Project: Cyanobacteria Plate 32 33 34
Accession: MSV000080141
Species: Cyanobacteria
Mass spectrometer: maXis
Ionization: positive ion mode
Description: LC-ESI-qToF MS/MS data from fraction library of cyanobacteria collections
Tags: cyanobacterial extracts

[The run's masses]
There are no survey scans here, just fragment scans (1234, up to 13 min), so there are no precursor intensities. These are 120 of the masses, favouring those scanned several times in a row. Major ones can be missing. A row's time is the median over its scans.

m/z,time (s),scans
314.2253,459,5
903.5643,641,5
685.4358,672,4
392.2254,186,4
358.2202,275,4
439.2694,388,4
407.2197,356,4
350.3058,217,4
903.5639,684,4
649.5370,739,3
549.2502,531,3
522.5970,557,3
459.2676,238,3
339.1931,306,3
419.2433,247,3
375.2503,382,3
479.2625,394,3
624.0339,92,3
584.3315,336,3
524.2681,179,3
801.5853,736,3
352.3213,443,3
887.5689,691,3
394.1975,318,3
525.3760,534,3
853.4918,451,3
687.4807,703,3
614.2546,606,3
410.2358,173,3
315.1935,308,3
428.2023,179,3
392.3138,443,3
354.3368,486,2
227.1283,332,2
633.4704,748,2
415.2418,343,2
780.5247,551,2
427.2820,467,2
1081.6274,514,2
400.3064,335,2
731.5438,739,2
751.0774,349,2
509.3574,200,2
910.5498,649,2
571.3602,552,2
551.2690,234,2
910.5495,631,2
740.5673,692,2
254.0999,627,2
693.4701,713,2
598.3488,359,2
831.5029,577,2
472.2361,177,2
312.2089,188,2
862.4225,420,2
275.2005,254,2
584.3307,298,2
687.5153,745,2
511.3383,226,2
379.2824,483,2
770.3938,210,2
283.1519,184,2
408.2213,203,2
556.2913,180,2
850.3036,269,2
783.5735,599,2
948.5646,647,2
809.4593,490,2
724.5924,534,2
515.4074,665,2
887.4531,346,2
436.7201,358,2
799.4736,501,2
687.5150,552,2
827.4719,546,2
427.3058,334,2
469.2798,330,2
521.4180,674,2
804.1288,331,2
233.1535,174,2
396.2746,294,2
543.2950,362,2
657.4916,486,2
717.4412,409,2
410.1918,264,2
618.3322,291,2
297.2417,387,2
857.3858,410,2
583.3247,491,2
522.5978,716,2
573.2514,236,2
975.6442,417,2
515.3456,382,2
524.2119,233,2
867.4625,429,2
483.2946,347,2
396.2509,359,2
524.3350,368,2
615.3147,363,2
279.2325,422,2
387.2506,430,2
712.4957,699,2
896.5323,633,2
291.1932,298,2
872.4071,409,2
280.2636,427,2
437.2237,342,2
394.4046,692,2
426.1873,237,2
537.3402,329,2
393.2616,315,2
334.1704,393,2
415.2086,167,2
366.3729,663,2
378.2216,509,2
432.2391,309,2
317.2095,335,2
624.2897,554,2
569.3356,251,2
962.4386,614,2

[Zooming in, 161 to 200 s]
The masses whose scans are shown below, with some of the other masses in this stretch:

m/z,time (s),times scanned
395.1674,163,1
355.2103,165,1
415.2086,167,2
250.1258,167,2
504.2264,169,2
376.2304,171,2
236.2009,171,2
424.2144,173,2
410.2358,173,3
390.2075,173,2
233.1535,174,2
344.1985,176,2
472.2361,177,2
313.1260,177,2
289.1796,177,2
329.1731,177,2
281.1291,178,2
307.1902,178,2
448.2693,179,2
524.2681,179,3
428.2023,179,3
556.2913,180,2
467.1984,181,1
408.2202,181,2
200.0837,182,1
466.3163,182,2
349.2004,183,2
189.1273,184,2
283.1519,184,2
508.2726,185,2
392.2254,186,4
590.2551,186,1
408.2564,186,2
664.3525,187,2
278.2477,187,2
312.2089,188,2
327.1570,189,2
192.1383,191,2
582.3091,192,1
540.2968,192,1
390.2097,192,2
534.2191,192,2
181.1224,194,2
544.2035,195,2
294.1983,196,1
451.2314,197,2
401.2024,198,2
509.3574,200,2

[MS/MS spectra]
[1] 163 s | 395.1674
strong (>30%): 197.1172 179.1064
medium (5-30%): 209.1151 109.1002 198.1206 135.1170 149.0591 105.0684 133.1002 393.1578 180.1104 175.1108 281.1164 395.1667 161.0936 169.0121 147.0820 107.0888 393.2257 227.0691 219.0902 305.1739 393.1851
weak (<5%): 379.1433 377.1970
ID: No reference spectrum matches. No formula scored well. Small ions: 135.1170 C10H15+.

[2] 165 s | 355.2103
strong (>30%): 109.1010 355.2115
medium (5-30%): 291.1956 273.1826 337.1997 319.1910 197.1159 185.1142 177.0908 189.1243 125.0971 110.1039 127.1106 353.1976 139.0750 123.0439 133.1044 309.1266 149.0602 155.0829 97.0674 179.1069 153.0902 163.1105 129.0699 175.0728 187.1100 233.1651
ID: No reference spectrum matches. No formula scored well. Losses from the precursor: H2O to 337.1997. Small ions: 129.0699 C10H9+, 109.1010 C8H13+.

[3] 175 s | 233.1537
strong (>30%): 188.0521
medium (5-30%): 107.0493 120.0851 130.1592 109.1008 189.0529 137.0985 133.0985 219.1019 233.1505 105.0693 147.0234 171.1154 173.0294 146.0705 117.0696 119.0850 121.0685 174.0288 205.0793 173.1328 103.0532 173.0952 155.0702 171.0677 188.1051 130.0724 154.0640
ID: Ion formula probably C15H21O2+. Much of the strong signal is not assigned to this ion.

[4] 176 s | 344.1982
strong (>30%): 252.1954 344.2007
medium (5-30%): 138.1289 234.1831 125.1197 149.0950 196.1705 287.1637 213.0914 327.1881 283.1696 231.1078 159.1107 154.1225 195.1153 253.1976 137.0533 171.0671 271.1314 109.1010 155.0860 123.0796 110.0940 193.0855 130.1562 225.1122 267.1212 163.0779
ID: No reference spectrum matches. No formula scored well. Small ions: 155.0860 C12H11+, 109.1010 C8H13+.

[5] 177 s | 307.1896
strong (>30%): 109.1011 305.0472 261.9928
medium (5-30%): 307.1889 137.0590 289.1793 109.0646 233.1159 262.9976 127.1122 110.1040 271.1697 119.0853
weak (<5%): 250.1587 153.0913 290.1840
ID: Ion formula probably C18H27O4+.
Peak formulas, by exact mass:
m/z 307.1889 precursor
m/z 289.1793 C18H25O3+
m/z 271.1697 C18H23O2+
m/z 233.1159 C14H17O3+
m/z 153.0913 C9H13O2+
m/z 137.0590 C8H9O2+
m/z 127.1122 C8H15O+
m/z 119.0853 C9H11+
m/z 109.1011 C8H13+
m/z 109.0646 C7H9O+

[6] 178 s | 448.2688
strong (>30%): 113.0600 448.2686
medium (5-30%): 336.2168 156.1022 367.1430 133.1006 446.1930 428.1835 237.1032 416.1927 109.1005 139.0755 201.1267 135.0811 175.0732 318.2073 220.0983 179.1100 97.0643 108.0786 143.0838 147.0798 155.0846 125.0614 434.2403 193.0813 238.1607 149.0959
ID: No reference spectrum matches. No formula scored well. Small ions: 156.1022 C8H14NO2+, 135.0811 C9H11O+, 133.1006 C10H13+, 113.0600 C6H9O2+, 109.1005 C8H13+.

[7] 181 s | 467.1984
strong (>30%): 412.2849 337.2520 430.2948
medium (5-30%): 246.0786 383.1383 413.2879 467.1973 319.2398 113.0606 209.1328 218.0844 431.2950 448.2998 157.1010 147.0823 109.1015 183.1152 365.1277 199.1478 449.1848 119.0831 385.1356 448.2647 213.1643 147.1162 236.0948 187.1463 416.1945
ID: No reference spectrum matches. No formula scored well. Small ions: 157.1010 C12H13+, 147.1162 C11H15+, 113.0606 C6H9O2+, 109.1015 C8H13+.

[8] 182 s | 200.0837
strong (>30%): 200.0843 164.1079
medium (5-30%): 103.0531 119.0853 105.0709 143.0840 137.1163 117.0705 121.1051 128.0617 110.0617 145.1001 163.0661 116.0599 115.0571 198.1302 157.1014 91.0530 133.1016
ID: Ion formula probably C10H15ClNO+.
Peak formulas, by exact mass:
m/z 200.0843 precursor
m/z 164.1079 C10H14NO+
m/z 133.1016 C10H13+
m/z 119.0853 C9H11+
m/z 117.0705 C9H9+
m/z 105.0709 C8H9+
m/z 103.0531 C8H7+
Possible structures for C10H14ClNO [M+H]+ (probability):
2-chloro-2-nitrosoadamantane, O=NC1(Cl)C2CC3CC(C2)CC1C3 (0.17)
2-chloro-4-methyl-4-azatricyclo[4.3.1.03,7]decan-5-one, CN1C(=O)C2CC3CCC2C1C3Cl (0.08)
something else (0.75)

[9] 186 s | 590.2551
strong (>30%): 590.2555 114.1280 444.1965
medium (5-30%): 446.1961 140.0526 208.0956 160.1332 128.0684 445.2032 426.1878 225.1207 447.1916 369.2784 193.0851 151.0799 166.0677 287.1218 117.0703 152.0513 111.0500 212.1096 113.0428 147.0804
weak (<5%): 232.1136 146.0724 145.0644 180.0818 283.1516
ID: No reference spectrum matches. No formula scored well. Losses from the precursor: C6H10O4 to 444.1965. Small ions: 117.0703 C9H9+, 114.1280 C7H16N+.

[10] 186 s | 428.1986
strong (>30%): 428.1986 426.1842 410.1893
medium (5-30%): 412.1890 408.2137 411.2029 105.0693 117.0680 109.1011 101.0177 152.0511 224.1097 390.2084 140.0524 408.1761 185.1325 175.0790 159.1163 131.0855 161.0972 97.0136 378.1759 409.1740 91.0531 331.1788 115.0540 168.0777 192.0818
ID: Ion formula probably C25H31ClNO3+.

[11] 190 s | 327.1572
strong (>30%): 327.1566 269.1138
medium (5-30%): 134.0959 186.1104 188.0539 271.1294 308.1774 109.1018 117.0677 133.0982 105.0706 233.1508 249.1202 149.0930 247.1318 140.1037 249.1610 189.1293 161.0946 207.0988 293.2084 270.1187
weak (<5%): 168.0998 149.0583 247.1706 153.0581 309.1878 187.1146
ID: Ion formula probably C18H24NaO4+.

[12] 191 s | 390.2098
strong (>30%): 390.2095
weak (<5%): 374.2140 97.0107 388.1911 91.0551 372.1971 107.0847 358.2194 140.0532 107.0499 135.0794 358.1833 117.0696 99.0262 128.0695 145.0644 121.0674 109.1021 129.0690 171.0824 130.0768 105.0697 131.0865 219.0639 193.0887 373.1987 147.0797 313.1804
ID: Ion formula probably C22H32NO3S+.
Peak formulas, by exact mass:
m/z 390.2095 precursor
m/z 372.1971 C22H30NO2S+
m/z 358.1833 C21H28NO2S+
m/z 313.1804 C20H25O3+
m/z 193.0887 C8H17O3S+
m/z 147.0797 C10H11O+
m/z 145.0644 C10H9O+
m/z 140.0532 C7H10NS+
m/z 135.0794 C9H11O+
m/z 131.0865 C10H11+
m/z 130.0768 C10H10+•
m/z 129.0690 C10H9+
m/z 128.0695 C6H10NO2+
m/z 121.0674 C5H13OS+
m/z 117.0696 C9H9+
m/z 109.1021 C8H13+
m/z 107.0847 C8H11+
m/z 107.0499 C7H7O+
m/z 105.0697 C8H9+
m/z 99.0262 C5H7S+
m/z 97.0107 C5H5S+
m/z 91.0551 C7H7+

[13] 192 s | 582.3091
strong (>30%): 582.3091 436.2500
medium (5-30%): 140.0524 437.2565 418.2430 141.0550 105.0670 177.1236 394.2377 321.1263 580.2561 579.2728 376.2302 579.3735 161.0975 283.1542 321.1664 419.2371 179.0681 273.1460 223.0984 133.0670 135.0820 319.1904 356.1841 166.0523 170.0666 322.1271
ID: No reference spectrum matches. No formula scored well. Losses from the precursor: C6H10O4 to 436.2500. Small ions: 141.0550 C7H9O3+.

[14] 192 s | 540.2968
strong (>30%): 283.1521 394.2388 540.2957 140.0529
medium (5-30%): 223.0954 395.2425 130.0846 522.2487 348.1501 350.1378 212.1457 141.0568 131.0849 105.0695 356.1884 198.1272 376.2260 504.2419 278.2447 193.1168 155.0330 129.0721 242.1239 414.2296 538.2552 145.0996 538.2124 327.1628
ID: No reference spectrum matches. No formula scored well. Losses from the precursor: C6H10O4 to 394.2388. Small ions: 131.0849 C10H11+, 105.0695 C8H9+.

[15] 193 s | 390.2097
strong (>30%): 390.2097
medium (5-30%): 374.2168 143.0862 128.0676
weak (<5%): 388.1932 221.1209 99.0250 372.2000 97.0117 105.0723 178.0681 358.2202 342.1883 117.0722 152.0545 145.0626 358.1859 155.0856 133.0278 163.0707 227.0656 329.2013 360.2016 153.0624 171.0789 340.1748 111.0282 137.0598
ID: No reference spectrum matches. No formula scored well. Losses from the precursor: H2O to 372.2000. Small ions: 155.0856 C12H11+, 143.0862 C11H11+.

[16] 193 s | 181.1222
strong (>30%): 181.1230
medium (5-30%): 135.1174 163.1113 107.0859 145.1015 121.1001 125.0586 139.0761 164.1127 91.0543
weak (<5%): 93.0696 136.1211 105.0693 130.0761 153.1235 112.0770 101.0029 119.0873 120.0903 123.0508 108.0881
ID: [M+H]+ of C11H16O2, probably Dihydroactinidiolide, CC1(C)CCCC2(C)OC(=O)C=C12.
Peak formulas, by exact mass:
m/z 181.1230 precursor
m/z 163.1113 C11H15O+
m/z 145.1015 C11H13+
m/z 139.0761 C8H11O2+
m/z 135.1174 C10H15+
m/z 125.0586 C7H9O2+
m/z 121.1001 C9H13+
m/z 107.0859 C8H11+
m/z 105.0693 C8H9+
m/z 93.0696 C7H9+
m/z 91.0543 C7H7+
Possible structures for C11H16O2 [M+H]+ (probability):
Dihydroactinidiolide, CC1(C)CCCC2(C)OC(=O)C=C12 (0.73)
3,6,6-trimethyl-4,5,7,7a-tetrahydro-1-benzofuran-2-one, CC1=C2CCC(C)(C)CC2OC1=O (0.06)
3,4-dimethyl-1-oxaspiro[4.5]dec-3-en-2-one, CC1=C(C)C2(CCCCC2)OC1=O (0.05)
something else (0.16)

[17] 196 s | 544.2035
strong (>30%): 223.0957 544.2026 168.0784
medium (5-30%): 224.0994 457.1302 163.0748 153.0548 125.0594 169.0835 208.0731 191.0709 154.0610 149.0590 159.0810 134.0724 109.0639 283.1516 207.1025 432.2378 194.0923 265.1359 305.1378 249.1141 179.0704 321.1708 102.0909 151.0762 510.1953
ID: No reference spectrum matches. No formula scored well. Small ions: 151.0762 C9H11O2+.

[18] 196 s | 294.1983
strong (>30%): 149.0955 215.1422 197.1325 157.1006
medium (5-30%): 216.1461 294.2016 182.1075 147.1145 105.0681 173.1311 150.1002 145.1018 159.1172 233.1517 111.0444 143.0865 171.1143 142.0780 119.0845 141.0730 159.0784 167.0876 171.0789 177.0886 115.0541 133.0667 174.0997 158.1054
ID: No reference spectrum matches. Formula candidates: C19H24N3+, score 0.14. Small ions: 159.1172 C12H15+, 145.1018 C11H13+, 143.0865 C11H11+, 115.0541 C9H7+.

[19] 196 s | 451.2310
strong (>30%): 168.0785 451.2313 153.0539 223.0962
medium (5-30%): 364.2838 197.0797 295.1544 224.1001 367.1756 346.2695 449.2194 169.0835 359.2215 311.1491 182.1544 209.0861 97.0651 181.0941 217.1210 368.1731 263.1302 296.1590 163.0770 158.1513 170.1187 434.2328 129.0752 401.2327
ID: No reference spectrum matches. No formula scored well. Small ions: 97.0651 C6H9O+.

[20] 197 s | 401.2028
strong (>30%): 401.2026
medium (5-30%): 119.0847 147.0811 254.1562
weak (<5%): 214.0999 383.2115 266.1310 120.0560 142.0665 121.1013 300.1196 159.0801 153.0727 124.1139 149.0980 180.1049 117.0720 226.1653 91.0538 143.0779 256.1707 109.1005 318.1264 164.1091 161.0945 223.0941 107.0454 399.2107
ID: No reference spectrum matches. No formula scored well. Small ions: 121.1013 C9H13+, 109.1005 C8H13+, 91.0538 C7H7+. Commonly read as 91.0538 (benzyl or tropylium), though other structures fit.

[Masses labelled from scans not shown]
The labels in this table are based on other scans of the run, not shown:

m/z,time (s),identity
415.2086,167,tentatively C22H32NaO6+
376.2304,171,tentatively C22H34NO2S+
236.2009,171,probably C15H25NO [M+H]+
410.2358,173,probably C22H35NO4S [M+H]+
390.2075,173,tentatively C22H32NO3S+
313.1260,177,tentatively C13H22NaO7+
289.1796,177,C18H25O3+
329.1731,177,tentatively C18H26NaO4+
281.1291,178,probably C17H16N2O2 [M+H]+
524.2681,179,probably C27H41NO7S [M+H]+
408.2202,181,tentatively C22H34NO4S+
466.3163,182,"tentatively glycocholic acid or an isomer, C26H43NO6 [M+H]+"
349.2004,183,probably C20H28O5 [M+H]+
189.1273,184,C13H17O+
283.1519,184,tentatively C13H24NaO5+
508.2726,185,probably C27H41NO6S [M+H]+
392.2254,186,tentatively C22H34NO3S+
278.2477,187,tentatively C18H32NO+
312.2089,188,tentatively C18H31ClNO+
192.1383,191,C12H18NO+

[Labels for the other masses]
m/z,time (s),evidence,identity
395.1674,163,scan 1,unknown
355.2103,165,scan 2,unknown
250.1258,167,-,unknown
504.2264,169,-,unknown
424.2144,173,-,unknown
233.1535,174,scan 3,tentatively C15H21O2+ (the spectrum may be mixed)
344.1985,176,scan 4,unknown
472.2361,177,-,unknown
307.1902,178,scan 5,tentatively C18H27O4+
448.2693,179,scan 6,unknown
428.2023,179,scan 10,tentatively C25H31ClNO3+
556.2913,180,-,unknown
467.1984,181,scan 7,unknown
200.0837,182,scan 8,tentatively C10H15ClNO+
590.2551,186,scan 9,unknown
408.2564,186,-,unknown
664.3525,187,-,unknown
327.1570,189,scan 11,tentatively C18H24NaO4+
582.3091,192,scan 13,unknown
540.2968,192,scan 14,unknown
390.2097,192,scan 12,tentatively C22H32NO3S+
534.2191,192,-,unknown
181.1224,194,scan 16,"likely Dihydroactinidiolide, C11H16O2 [M+H]+"
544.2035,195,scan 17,unknown
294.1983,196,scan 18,unknown
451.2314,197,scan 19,unknown
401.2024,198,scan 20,unknown
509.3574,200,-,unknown